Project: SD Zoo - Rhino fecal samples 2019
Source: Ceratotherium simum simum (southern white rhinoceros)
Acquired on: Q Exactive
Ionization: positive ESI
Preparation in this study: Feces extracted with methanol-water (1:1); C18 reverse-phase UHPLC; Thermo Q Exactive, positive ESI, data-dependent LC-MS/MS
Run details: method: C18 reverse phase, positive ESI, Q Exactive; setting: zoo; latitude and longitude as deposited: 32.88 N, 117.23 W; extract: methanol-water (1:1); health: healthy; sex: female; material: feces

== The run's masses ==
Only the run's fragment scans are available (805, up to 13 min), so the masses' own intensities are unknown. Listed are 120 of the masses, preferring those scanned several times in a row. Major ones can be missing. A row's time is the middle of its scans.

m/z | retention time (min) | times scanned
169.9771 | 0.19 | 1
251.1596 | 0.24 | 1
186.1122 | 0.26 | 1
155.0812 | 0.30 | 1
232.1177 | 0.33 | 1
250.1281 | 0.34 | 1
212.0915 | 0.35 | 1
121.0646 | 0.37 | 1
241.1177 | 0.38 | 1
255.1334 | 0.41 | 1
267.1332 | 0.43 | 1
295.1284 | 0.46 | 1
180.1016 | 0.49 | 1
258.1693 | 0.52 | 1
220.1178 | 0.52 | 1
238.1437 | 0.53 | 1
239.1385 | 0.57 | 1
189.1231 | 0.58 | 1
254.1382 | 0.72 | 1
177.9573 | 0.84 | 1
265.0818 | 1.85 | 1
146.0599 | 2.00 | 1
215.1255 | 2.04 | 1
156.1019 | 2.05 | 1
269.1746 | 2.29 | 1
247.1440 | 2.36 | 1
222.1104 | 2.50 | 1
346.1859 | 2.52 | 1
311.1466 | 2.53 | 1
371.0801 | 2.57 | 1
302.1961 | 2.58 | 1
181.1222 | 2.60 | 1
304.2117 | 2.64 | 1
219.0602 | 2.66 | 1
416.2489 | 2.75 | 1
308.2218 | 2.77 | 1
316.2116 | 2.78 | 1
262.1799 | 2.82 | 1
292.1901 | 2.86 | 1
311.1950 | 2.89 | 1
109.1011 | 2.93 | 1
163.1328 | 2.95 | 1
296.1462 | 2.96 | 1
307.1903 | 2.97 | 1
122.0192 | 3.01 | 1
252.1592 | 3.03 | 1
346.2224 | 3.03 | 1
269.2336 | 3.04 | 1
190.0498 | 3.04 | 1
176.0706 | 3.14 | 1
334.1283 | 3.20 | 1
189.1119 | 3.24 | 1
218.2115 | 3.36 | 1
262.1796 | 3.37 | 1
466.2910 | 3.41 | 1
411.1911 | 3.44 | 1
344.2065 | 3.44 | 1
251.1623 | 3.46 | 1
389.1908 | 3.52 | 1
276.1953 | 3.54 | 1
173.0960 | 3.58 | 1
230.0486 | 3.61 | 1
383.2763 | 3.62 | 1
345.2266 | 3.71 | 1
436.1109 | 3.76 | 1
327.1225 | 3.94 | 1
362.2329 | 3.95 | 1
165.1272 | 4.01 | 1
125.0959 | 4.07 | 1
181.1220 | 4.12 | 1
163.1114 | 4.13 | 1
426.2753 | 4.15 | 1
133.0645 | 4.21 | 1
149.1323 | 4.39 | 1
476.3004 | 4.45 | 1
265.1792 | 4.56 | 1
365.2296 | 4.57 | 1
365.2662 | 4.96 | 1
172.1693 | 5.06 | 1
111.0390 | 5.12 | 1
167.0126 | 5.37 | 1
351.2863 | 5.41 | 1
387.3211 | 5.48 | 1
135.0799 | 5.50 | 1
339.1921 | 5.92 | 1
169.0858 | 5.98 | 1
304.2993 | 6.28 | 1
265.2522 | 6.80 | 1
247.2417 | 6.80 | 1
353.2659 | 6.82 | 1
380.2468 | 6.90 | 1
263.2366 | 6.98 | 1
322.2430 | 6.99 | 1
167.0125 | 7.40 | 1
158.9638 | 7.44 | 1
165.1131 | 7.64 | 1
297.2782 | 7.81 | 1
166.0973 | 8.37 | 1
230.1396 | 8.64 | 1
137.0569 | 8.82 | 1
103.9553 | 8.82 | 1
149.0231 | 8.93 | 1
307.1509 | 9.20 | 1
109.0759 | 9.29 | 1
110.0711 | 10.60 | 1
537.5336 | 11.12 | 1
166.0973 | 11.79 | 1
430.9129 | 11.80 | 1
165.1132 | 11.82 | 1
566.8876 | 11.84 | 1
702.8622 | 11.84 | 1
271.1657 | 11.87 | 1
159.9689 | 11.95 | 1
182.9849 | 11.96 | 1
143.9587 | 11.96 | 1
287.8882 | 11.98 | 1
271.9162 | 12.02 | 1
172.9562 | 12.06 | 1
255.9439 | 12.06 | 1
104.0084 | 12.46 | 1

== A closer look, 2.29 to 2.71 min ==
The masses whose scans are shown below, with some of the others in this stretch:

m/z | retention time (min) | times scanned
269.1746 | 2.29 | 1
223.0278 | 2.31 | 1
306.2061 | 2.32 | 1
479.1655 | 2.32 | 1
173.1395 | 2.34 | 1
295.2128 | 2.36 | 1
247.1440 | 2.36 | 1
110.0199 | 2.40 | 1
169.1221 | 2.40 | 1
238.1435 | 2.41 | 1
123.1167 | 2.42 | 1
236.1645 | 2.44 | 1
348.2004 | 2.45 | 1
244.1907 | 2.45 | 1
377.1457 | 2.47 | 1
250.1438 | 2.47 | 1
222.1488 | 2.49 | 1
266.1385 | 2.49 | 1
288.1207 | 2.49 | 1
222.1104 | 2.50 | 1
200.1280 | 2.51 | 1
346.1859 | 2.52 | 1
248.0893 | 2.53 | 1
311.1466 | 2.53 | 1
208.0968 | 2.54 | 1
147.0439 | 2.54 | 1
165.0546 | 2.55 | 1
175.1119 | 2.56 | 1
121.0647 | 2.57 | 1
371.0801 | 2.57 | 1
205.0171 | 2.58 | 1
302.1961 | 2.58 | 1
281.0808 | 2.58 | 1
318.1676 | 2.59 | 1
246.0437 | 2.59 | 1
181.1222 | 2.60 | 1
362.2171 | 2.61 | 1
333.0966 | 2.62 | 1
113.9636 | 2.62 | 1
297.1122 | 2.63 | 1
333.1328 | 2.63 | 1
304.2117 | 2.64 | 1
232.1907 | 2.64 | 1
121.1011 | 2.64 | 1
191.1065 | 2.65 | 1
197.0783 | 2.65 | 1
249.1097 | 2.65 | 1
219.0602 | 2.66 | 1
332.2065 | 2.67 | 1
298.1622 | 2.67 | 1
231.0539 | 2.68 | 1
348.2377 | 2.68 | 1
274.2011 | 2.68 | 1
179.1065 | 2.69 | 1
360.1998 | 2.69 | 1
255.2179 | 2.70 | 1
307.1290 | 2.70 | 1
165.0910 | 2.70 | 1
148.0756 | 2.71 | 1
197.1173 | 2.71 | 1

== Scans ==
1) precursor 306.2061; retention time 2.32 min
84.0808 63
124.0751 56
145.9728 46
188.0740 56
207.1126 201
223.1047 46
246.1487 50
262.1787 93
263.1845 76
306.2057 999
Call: Best ion formula, uncertain: C18H28NO3+.

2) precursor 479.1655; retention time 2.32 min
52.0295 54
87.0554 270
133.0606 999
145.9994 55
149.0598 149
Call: Candidate ion formulas, none certain: C22H27N2O10+ 0.56. Under C22H27N2O10+: peaks explained: 149.0598 C9H9O2+, 133.0606 C4H9N2O3+, 87.0554 C3H7N2O+.

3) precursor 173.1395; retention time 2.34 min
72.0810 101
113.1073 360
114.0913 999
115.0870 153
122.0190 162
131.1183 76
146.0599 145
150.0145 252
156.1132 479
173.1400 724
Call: [M+H]+ of C7H16N4O, probably Acetylagmatine, CC(=O)NCCCCNC(=N)N.
Candidates for C7H16N4O [M+H]+, with the chance of each: 79% Acetylagmatine, CC(=O)NCCCCNC(=N)N | 21% other
Peak assignments: 72.0810 = C4H10N+ | 113.1073 = C6H13N2+ loss of CH4N2O | 114.0913 = C6H12NO+ loss of CH5N3 | 115.0870 = C5H11N2O+ loss of C2H6N2 | 131.1183 = C6H15N2O+ loss of CH2N2 | 156.1132 = C7H14N3O+ loss of NH3 | 173.1400 = C7H17N4O+ precursor

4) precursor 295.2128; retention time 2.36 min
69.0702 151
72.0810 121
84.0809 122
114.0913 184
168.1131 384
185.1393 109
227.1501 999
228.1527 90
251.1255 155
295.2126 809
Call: Candidate ion formulas, none certain: C15H27N4O2+ 0.54. Top candidate: [M+H]+ of C15H26N4O2. Under C15H27N4O2+: fragments: 227.1501 C10H19N4O2+, 185.1393 C8H17N4O+, 168.1131 C8H14N3O+, 114.0913 C6H12NO+, 84.0809 C5H10N+, 72.0810 C4H10N+, 69.0702 C5H9+. Neutral losses: C5H8 to 227.1501.

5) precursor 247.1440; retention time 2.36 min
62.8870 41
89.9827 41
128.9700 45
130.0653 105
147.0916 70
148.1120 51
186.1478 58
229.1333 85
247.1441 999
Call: Ion formula C14H19N2O2+; adduct and structure open.
Peak assignments: 130.0653 = C9H8N+ | 147.0916 = C9H11N2+ | 148.1120 = C10H14N+ loss of C4H5NO2 | 229.1333 = C14H17N2O+ loss of H2O | 247.1441 = C14H19N2O2+ precursor

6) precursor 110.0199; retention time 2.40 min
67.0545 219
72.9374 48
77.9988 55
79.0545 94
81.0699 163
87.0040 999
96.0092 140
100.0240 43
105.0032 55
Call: Reads as inorganic or metal-containing ion. This scan alone may not settle the call.

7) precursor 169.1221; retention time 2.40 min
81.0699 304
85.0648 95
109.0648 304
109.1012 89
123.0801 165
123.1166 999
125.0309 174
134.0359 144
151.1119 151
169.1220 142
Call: Likely formula C10H16O2 ([M+H]+, ion C10H17O2+).
Candidates for C10H16O2 [M+H]+, with the chance of each: 9% Chrysanthemic acid, CC(C)=CC1C(C(=O)O)C1(C)C | 7% CC1COC(=O)C2C(C)CCC12 | 84% other
Peak assignments: 81.0699 = C6H9+ loss of C4H8O2 | 85.0648 = C5H9O+ loss of C5H8O | 109.0648 = C7H9O+ loss of C3H8O | 109.1012 = C8H13+ loss of C2H4O2 | 123.0801 = C8H11O+ loss of C2H6O | 123.1166 = C9H15+ loss of CH2O2 | 151.1119 = C10H15O+ loss of H2O | 169.1220 = C10H17O2+ precursor

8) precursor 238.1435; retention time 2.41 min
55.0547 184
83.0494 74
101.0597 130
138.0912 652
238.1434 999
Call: Ion formula C13H20NO3+; adduct and structure open.
Candidates for C13H19NO3 [M+H]+, with the chance of each: 12% 5-hydroxy-N-[2-(4-hydroxyphenyl)ethyl]pentanamide, O=C(CCCCO)NCCc1ccc(O)cc1 | 7% 7-Angelylretronecine, CC=C(C)C(=O)OC1CCN2CC=C(CO)C12 | 81% other
Peak assignments: 55.0547 = C4H7+ | 83.0494 = C5H7O+ | 101.0597 = C5H9O2+ | 138.0912 = C8H12NO+ | 238.1434 = C13H20NO3+ precursor

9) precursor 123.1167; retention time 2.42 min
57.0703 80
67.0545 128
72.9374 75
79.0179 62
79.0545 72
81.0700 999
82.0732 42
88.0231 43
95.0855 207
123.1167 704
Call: Ion formula C9H15+; adduct and structure open.
Peak assignments: 57.0703 = C4H9+ loss of C5H6 | 67.0545 = C5H7+ loss of C4H8 | 79.0545 = C6H7+ loss of C3H8 | 81.0700 = C6H9+ loss of C3H6 | 95.0855 = C7H11+ loss of C2H4 | 123.1167 = C9H15+ precursor

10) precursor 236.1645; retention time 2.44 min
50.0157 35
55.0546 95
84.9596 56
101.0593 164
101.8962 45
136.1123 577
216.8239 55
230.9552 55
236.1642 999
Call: Ion formula C14H22NO2+; adduct and structure open.
Peak assignments: 55.0546 = C4H7+ | 101.0593 = C5H9O2+ | 136.1123 = C9H14N+ | 236.1642 = C14H22NO2+ precursor

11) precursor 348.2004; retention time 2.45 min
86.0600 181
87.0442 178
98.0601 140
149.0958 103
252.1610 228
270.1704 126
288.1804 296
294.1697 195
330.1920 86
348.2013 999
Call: Best ion formula, uncertain: C16H30NO7+.
Peak assignments: 86.0600 = C4H8NO+ | 87.0442 = C4H7O2+ | 98.0601 = C5H8NO+ | 149.0958 = C10H13O+ | 270.1704 = C14H24NO4+ loss of C2H6O3 | 288.1804 = C14H26NO5+ loss of C2H4O2 | 294.1697 = C16H24NO4+ loss of 3 H2O | 330.1920 = C16H28NO6+ loss of H2O | 348.2013 = C16H30NO7+ precursor

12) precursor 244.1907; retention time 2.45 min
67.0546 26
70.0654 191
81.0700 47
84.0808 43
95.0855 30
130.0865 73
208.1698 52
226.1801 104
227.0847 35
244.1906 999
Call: Ion formula C13H26NO3+; adduct and structure open.
Peak assignments: 67.0546 = C5H7+ | 70.0654 = C4H8N+ | 81.0700 = C6H9+ | 84.0808 = C5H10N+ | 95.0855 = C7H11+ | 130.0865 = C6H12NO2+ | 208.1698 = C13H22NO+ loss of 2 H2O | 226.1801 = C13H24NO2+ loss of H2O | 244.1906 = C13H26NO3+ precursor

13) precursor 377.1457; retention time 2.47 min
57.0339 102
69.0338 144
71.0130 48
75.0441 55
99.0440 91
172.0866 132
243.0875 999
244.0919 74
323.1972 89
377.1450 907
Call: Formula C17H20N4O6, ion [M+H]+. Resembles Riboflavin (Cc1cc2nc3c(=O)[nH]c(=O)nc-3n(CC(O)C(O)C(O)CO)c2cc1C) but not peak for peak; possibly an isomer. Compound class: Organoheterocyclic compounds > Pteridines and derivatives.
Peak assignments: 57.0339 = C3H5O+ | 69.0338 = C4H5O+ | 71.0130 = C3H3O2+ | 75.0441 = C3H7O2+ | 99.0440 = C5H7O2+ | 172.0866 = C10H10N3+ | 243.0875 = C12H11N4O2+ | 377.1450 = C17H21N4O6+ precursor

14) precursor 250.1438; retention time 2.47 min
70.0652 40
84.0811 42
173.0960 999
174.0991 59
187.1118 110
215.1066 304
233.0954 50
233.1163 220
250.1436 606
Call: Ion formula C14H20NO3+; adduct and structure open.
Peak assignments: 173.0960 = C12H13O+ loss of C2H7NO2 | 187.1118 = C13H15O+ loss of CH5NO2 | 215.1066 = C14H15O2+ loss of H2O + NH3 | 233.1163 = C14H17O3+ loss of NH3 | 250.1436 = C14H20NO3+ precursor

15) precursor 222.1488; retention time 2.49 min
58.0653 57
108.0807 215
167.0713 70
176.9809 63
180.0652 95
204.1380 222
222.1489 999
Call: Ion formula C13H20NO2+; adduct and structure open.
Peak assignments: 58.0653 = C3H8N+ | 108.0807 = C7H10N+ | 204.1380 = C13H18NO+ loss of H2O | 222.1489 = C13H20NO2+ precursor

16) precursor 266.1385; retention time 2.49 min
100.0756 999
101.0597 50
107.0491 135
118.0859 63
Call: Ion formula C14H20NO4+; adduct and structure open.
Peak assignments: 100.0756 = C5H10NO+ | 101.0597 = C5H9O2+ | 107.0491 = C7H7O+ | 118.0859 = C5H12NO2+

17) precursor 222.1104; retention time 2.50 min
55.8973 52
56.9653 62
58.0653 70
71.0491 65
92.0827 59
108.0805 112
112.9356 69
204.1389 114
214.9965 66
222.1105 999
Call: Best ion formula, uncertain: C10H17NNaO3+. Another ion of the same compound would help confirm this.

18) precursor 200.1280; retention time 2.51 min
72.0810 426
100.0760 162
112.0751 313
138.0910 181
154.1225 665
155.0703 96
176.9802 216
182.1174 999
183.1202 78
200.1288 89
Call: Likely formula C10H17NO3 ([M+H]+, ion C10H18NO3+).
Candidates for C10H17NO3 [M+H]+, with the chance of each: 48% 5-(2-oxopiperidin-1-yl)pentanoic acid, O=C(O)CCCCN1CCCCC1=O | 52% other
Peak assignments: 72.0810 = C4H10N+ | 100.0760 = C5H10NO+ | 112.0751 = C6H10NO+ loss of C4H8O2 | 138.0910 = C8H12NO+ loss of C2H6O2 | 154.1225 = C9H16NO+ loss of CH2O2 | 155.0703 = C8H11O3+ loss of C2H7N | 182.1174 = C10H16NO2+ loss of H2O | 200.1288 = C10H18NO3+ precursor

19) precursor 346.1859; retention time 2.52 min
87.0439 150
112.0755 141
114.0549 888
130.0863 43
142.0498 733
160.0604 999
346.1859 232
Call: Low-mass fragments fit 160.0604 C6H10NO4+, 142.0498 C6H8NO3+, 114.0549 C5H8NO2+, 112.0755 C6H10NO+, 87.0439 C4H7O2+.

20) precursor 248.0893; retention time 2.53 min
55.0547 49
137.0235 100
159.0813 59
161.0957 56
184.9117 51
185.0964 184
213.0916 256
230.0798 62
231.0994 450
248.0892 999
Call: Best ion formula, uncertain: C11H15NNaO4+. Another ion of the same compound would help confirm this.

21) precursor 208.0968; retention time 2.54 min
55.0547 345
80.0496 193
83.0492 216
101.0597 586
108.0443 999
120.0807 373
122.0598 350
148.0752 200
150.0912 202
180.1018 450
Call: Ion formula C11H14NO3+; adduct and structure open.
Candidates, with the chance of each: 6% 5-[2-formyl-5-(hydroxymethyl)pyrrol-1-yl]pentanoic acid, O=Cc1ccc(CO)n1CCCCC(=O)O as [M+H-H2O]+ (in silico) | 6% CC(C)C1C(=O)OCc2ccc(C=O)n21 as [M+H]+ | 3% CC(CC(=O)O)Cn1c(C=O)ccc1CO as [M+H-H2O]+ (in silico) | 85% other
Peak assignments: 55.0547 = C4H7+ | 80.0496 = C5H6N+ | 83.0492 = C5H7O+ | 101.0597 = C5H9O2+ | 108.0443 = C6H6NO+ | 120.0807 = C8H10N+ loss of C3H4O3 | 122.0598 = C7H8NO+ loss of C4H6O2 | 148.0752 = C9H10NO+ loss of C2H4O2 | 150.0912 = C9H12NO+ loss of C2H2O2 | 180.1018 = C10H14NO2+ loss of CO

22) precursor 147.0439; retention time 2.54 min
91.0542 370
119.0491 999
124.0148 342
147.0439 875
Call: Ion formula C9H7O2+; adduct and structure open.
Peak assignments: 91.0542 = C7H7+ loss of C2O2 | 119.0491 = C8H7O+ loss of CO | 147.0439 = C9H7O2+ precursor

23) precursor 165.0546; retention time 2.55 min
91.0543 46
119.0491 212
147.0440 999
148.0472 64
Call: Ion formula C9H9O3+; adduct and structure open. Likely class: Cinnamic acids and derivatives.
Peak assignments: 91.0543 = C7H7+ loss of C2H2O3 | 119.0491 = C8H7O+ loss of CH2O2 | 147.0440 = C9H7O2+ loss of H2O

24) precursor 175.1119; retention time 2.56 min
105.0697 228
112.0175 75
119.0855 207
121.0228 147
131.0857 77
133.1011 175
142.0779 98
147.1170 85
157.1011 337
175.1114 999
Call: The ion is best explained as C12H15O+.
Peak assignments: 105.0697 = C8H9+ loss of C4H6O | 119.0855 = C9H11+ loss of C3H4O | 131.0857 = C10H11+ loss of C2H4O | 133.1011 = C10H13+ loss of C2H2O | 142.0779 = C11H10+• | 147.1170 = C11H15+ loss of CO | 157.1011 = C12H13+ loss of H2O | 175.1114 = C12H15O+ precursor

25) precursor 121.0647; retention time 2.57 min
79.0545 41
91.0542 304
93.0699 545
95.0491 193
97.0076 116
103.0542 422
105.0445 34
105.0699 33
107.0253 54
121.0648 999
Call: Ion formula C8H9O+; adduct and structure open.
Peak assignments: 79.0545 = C6H7+ loss of C2H2O | 91.0542 = C7H7+ loss of CH2O | 93.0699 = C7H9+ loss of CO | 95.0491 = C6H7O+ loss of C2H2 | 103.0542 = C8H7+ loss of H2O | 121.0648 = C8H9O+ precursor

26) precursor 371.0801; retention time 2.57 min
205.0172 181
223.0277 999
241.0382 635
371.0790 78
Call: Reads as metal adduct ion.

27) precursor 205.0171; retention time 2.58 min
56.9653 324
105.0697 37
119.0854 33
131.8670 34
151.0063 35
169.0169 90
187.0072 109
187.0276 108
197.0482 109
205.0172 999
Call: Reads as calcium adduct ion (CaC9H9O3+).

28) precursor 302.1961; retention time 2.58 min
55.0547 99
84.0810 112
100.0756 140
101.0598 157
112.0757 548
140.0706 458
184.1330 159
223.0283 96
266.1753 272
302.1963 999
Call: Likely formula C15H27NO5 ([M+H]+, ion C15H28NO5+).
Peak assignments: 55.0547 = C4H7+ | 84.0810 = C5H10N+ | 100.0756 = C5H10NO+ | 101.0598 = C5H9O2+ | 112.0757 = C6H10NO+ | 140.0706 = C7H10NO2+ | 184.1330 = C10H18NO2+ | 266.1753 = C15H24NO3+ loss of 2 H2O | 302.1963 = C15H28NO5+ precursor

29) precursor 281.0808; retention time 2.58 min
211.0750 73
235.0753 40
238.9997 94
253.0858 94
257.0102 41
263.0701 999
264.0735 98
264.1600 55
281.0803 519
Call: Likely formula C17H12O4 ([M+H]+, ion C17H13O4+).
Peak assignments: 211.0750 = C14H11O2+ loss of C3H2O2 | 235.0753 = C16H11O2+ loss of CH2O2 | 253.0858 = C16H13O3+ loss of CO | 263.0701 = C17H11O3+ loss of H2O | 281.0803 = C17H13O4+ precursor

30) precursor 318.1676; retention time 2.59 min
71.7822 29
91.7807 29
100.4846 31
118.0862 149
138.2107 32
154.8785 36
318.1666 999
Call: Best ion formula, uncertain: C16H25NNaO4+. This scan alone may not settle the call.

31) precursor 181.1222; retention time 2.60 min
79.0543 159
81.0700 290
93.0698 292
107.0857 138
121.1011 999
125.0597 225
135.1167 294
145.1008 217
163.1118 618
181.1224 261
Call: Likely formula C11H16O2 ([M+H]+, ion C11H17O2+).
Candidates for C11H16O2 [M+H]+, with the chance of each: 30% Dihydroactinidiolide, CC1(C)CCCC2(C)OC(=O)C=C12 | 5% 4-(4-methylpent-3-enyl)-2,3-dihydropyran-6-one, CC(C)=CCCC1=CC(=O)OCC1 | 65% other
Peak assignments: 79.0543 = C6H7+ | 81.0700 = C6H9+ | 93.0698 = C7H9+ loss of C4H8O2 | 107.0857 = C8H11+ loss of C3H6O2 | 121.1011 = C9H13+ loss of C2H4O2 | 125.0597 = C7H9O2+ loss of C4H8 | 135.1167 = C10H15+ loss of CH2O2 | 145.1008 = C11H13+ loss of 2 H2O | 163.1118 = C11H15O+ loss of H2O | 181.1224 = C11H17O2+ precursor

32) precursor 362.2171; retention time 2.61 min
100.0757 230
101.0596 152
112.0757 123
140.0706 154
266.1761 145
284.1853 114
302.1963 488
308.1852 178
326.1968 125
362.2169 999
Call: Likely formula C17H31NO7 ([M+H]+, ion C17H32NO7+).
Peak assignments: 100.0757 = C5H10NO+ | 101.0596 = C5H9O2+ | 112.0757 = C6H10NO+ | 140.0706 = C7H10NO2+ | 284.1853 = C15H26NO4+ loss of C2H6O3 | 302.1963 = C15H28NO5+ loss of C2H4O2 | 308.1852 = C17H26NO4+ loss of 3 H2O | 326.1968 = C17H28NO5+ loss of 2 H2O | 362.2169 = C17H32NO7+ precursor

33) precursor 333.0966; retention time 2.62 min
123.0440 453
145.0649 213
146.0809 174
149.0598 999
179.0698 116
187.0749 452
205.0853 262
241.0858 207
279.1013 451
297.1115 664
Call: Likely formula C17H16O7 ([M+H]+, ion C17H17O7+).
Peak assignments: 123.0440 = C7H7O2+ | 145.0649 = C10H9O+ | 149.0598 = C9H9O2+ | 179.0698 = C10H11O3+ | 187.0749 = C12H11O2+ | 205.0853 = C12H13O3+ | 241.0858 = C15H13O3+ loss of C2H4O4

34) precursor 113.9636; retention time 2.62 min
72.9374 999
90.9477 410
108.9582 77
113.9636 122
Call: Reads as iron adduct ion (FeC2H4NO+).

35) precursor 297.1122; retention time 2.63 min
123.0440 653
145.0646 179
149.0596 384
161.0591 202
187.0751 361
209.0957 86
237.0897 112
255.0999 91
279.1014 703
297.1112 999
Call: Ion formula C18H17O4+; adduct and structure open.
Peak assignments: 123.0440 = C7H7O2+ | 145.0646 = C10H9O+ | 149.0596 = C9H9O2+ | 161.0591 = C10H9O2+ | 187.0751 = C12H11O2+ | 209.0957 = C15H13O+ loss of C3H4O3 | 279.1014 = C18H15O3+ loss of H2O | 297.1112 = C18H17O4+ precursor

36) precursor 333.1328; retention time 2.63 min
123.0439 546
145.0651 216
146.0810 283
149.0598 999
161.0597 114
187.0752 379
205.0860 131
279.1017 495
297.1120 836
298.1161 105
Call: Ion formula C18H21O6+; adduct and structure open.
Peak assignments: 123.0439 = C7H7O2+ | 145.0651 = C10H9O+ | 149.0598 = C9H9O2+ | 161.0597 = C10H9O2+ | 187.0752 = C12H11O2+ | 205.0860 = C12H13O3+ | 279.1017 = C18H15O3+ loss of 3 H2O | 297.1120 = C18H17O4+ loss of 2 H2O

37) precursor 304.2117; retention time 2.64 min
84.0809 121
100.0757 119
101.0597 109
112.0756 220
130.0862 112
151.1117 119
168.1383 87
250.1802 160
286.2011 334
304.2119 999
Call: Likely formula C15H29NO5 ([M+H]+, ion C15H30NO5+).
Candidates for C15H29NO5 [M+H]+, with the chance of each: 11% O=C(O)CCCCCCCC(O)CNCCCCC(=O)O (in silico) | 89% other
Peak assignments: 84.0809 = C5H10N+ | 100.0757 = C5H10NO+ | 101.0597 = C5H9O2+ | 112.0756 = C6H10NO+ | 130.0862 = C6H12NO2+ | 151.1117 = C10H15O+ | 168.1383 = C10H18NO+ | 250.1802 = C15H24NO2+ loss of 3 H2O | 286.2011 = C15H28NO4+ loss of H2O | 304.2119 = C15H30NO5+ precursor

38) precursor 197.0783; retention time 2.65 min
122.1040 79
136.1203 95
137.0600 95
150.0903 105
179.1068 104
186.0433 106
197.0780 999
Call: Best ion formula, uncertain: C8H14NaO4+. Another ion of the same compound would help confirm this.

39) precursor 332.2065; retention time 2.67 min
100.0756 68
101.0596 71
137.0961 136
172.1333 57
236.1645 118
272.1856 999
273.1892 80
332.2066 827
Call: Likely formula C16H29NO6 ([M+H]+, ion C16H30NO6+).
Peak assignments: 100.0756 = C5H10NO+ | 101.0596 = C5H9O2+ | 137.0961 = C9H13O+ | 172.1333 = C9H18NO2+ | 236.1645 = C14H22NO2+ | 272.1856 = C14H26NO4+ loss of C2H4O2 | 332.2066 = C16H30NO6+ precursor

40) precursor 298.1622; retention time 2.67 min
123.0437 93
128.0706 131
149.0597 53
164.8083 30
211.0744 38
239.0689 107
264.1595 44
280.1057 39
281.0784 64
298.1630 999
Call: Low-mass fragments fit 128.0706 C6H10NO2+.

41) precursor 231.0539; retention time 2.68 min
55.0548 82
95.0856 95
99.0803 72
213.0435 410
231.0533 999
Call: [M+H]+ of C6H16O5P2, probably [hydroxy(propyl)phosphoryl]oxy-propylphosphinic acid, CCCP(=O)(O)OP(=O)(O)CCC.
Candidates for C6H16O5P2 [M+H]+, with the chance of each: 70% [hydroxy(propyl)phosphoryl]oxy-propylphosphinic acid, CCCP(=O)(O)OP(=O)(O)CCC | 30% other
Peak assignments: 55.0548 = C4H7+ | 99.0803 = C6H11O+ | 213.0435 = C6H15O4P2+ loss of H2O | 231.0533 = C6H17O5P2+ precursor

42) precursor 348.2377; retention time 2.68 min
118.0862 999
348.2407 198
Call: Best ion formula, uncertain: C17H34NO6+. Another ion of the same compound would help confirm this.
Peak assignments: 118.0862 = C5H12NO2+ | 348.2407 = C17H34NO6+ precursor

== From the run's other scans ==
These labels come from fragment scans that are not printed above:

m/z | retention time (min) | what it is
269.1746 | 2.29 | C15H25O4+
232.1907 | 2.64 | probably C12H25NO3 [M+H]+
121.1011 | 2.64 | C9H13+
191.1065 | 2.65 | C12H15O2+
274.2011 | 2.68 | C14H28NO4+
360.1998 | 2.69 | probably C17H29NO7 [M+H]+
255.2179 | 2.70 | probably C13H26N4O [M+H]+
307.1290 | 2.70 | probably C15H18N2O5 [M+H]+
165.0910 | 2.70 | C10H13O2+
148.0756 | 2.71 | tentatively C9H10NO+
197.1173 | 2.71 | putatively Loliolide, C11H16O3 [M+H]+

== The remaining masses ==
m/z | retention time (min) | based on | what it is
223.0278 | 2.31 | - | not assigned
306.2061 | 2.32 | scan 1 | tentatively C18H28NO3+
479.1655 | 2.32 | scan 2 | not assigned
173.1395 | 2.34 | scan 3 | likely Acetylagmatine, C7H16N4O [M+H]+
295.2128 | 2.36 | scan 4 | not assigned
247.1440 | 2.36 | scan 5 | C14H19N2O2+
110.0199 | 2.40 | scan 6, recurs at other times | probably an inorganic or metal-containing ion (perhaps background, or a peak's tail)
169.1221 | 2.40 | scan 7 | probably C10H16O2 [M+H]+
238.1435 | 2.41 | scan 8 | C13H20NO3+
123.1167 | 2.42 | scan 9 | C9H15+
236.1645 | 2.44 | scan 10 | C14H22NO2+
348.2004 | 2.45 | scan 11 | tentatively C16H30NO7+
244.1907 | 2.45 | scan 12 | C13H26NO3+
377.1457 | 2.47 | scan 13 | tentatively Riboflavin or an isomer, C17H20N4O6 [M+H]+
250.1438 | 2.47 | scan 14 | C14H20NO3+
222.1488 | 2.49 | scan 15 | C13H20NO2+
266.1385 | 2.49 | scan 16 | C14H20NO4+
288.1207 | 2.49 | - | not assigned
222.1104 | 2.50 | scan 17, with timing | probably [M+Na]+ of the molecule that gives 200.1280 (C10H17NO3)
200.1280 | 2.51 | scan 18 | probably C10H17NO3 [M+H]+
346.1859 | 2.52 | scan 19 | not assigned
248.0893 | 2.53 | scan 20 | tentatively C11H15NNaO4+
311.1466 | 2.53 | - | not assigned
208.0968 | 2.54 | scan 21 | C11H14NO3+
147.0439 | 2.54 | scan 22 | C9H7O2+
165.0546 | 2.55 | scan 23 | C9H9O3+
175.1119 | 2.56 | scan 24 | C12H15O+
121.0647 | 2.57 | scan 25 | C8H9O+
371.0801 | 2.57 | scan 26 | probably a metal adduct ion
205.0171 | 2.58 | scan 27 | probably a calcium adduct ion
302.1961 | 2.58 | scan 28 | probably C15H27NO5 [M+H]+
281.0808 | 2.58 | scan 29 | probably C17H12O4 [M+H]+
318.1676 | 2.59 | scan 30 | tentatively C16H25NNaO4+
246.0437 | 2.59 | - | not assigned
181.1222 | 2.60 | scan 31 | probably C11H16O2 [M+H]+
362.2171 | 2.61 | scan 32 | probably C17H31NO7 [M+H]+
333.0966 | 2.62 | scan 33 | probably C17H16O7 [M+H]+
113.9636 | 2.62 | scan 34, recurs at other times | probably an iron adduct ion (perhaps background, or a peak's tail)
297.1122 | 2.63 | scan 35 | C18H17O4+
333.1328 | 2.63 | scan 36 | C18H21O6+
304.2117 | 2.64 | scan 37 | probably C15H29NO5 [M+H]+
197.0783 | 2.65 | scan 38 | tentatively C8H14NaO4+
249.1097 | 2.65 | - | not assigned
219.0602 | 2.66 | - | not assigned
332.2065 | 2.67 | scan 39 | probably C16H29NO6 [M+H]+
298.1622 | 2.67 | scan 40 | not assigned
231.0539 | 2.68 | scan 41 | likely [hydroxy(propyl)phosphoryl]oxy-propylphosphinic acid, C6H16O5P2 [M+H]+
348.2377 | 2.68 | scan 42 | tentatively C17H34NO6+
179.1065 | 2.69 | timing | probably [M+H-H2O]+ of the molecule that gives 197.1173 (putatively Loliolide)

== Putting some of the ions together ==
- At 2.51 min, 2 masses probably come from one molecule, C10H17NO3: 200.1280 [M+H]+ and 222.1104 [M+Na]+.
- At 2.71 min, 2 masses probably come from one molecule, putatively Loliolide (C11H16O3): 197.1173 [M+H]+ and 179.1065 [M+H-H2O]+.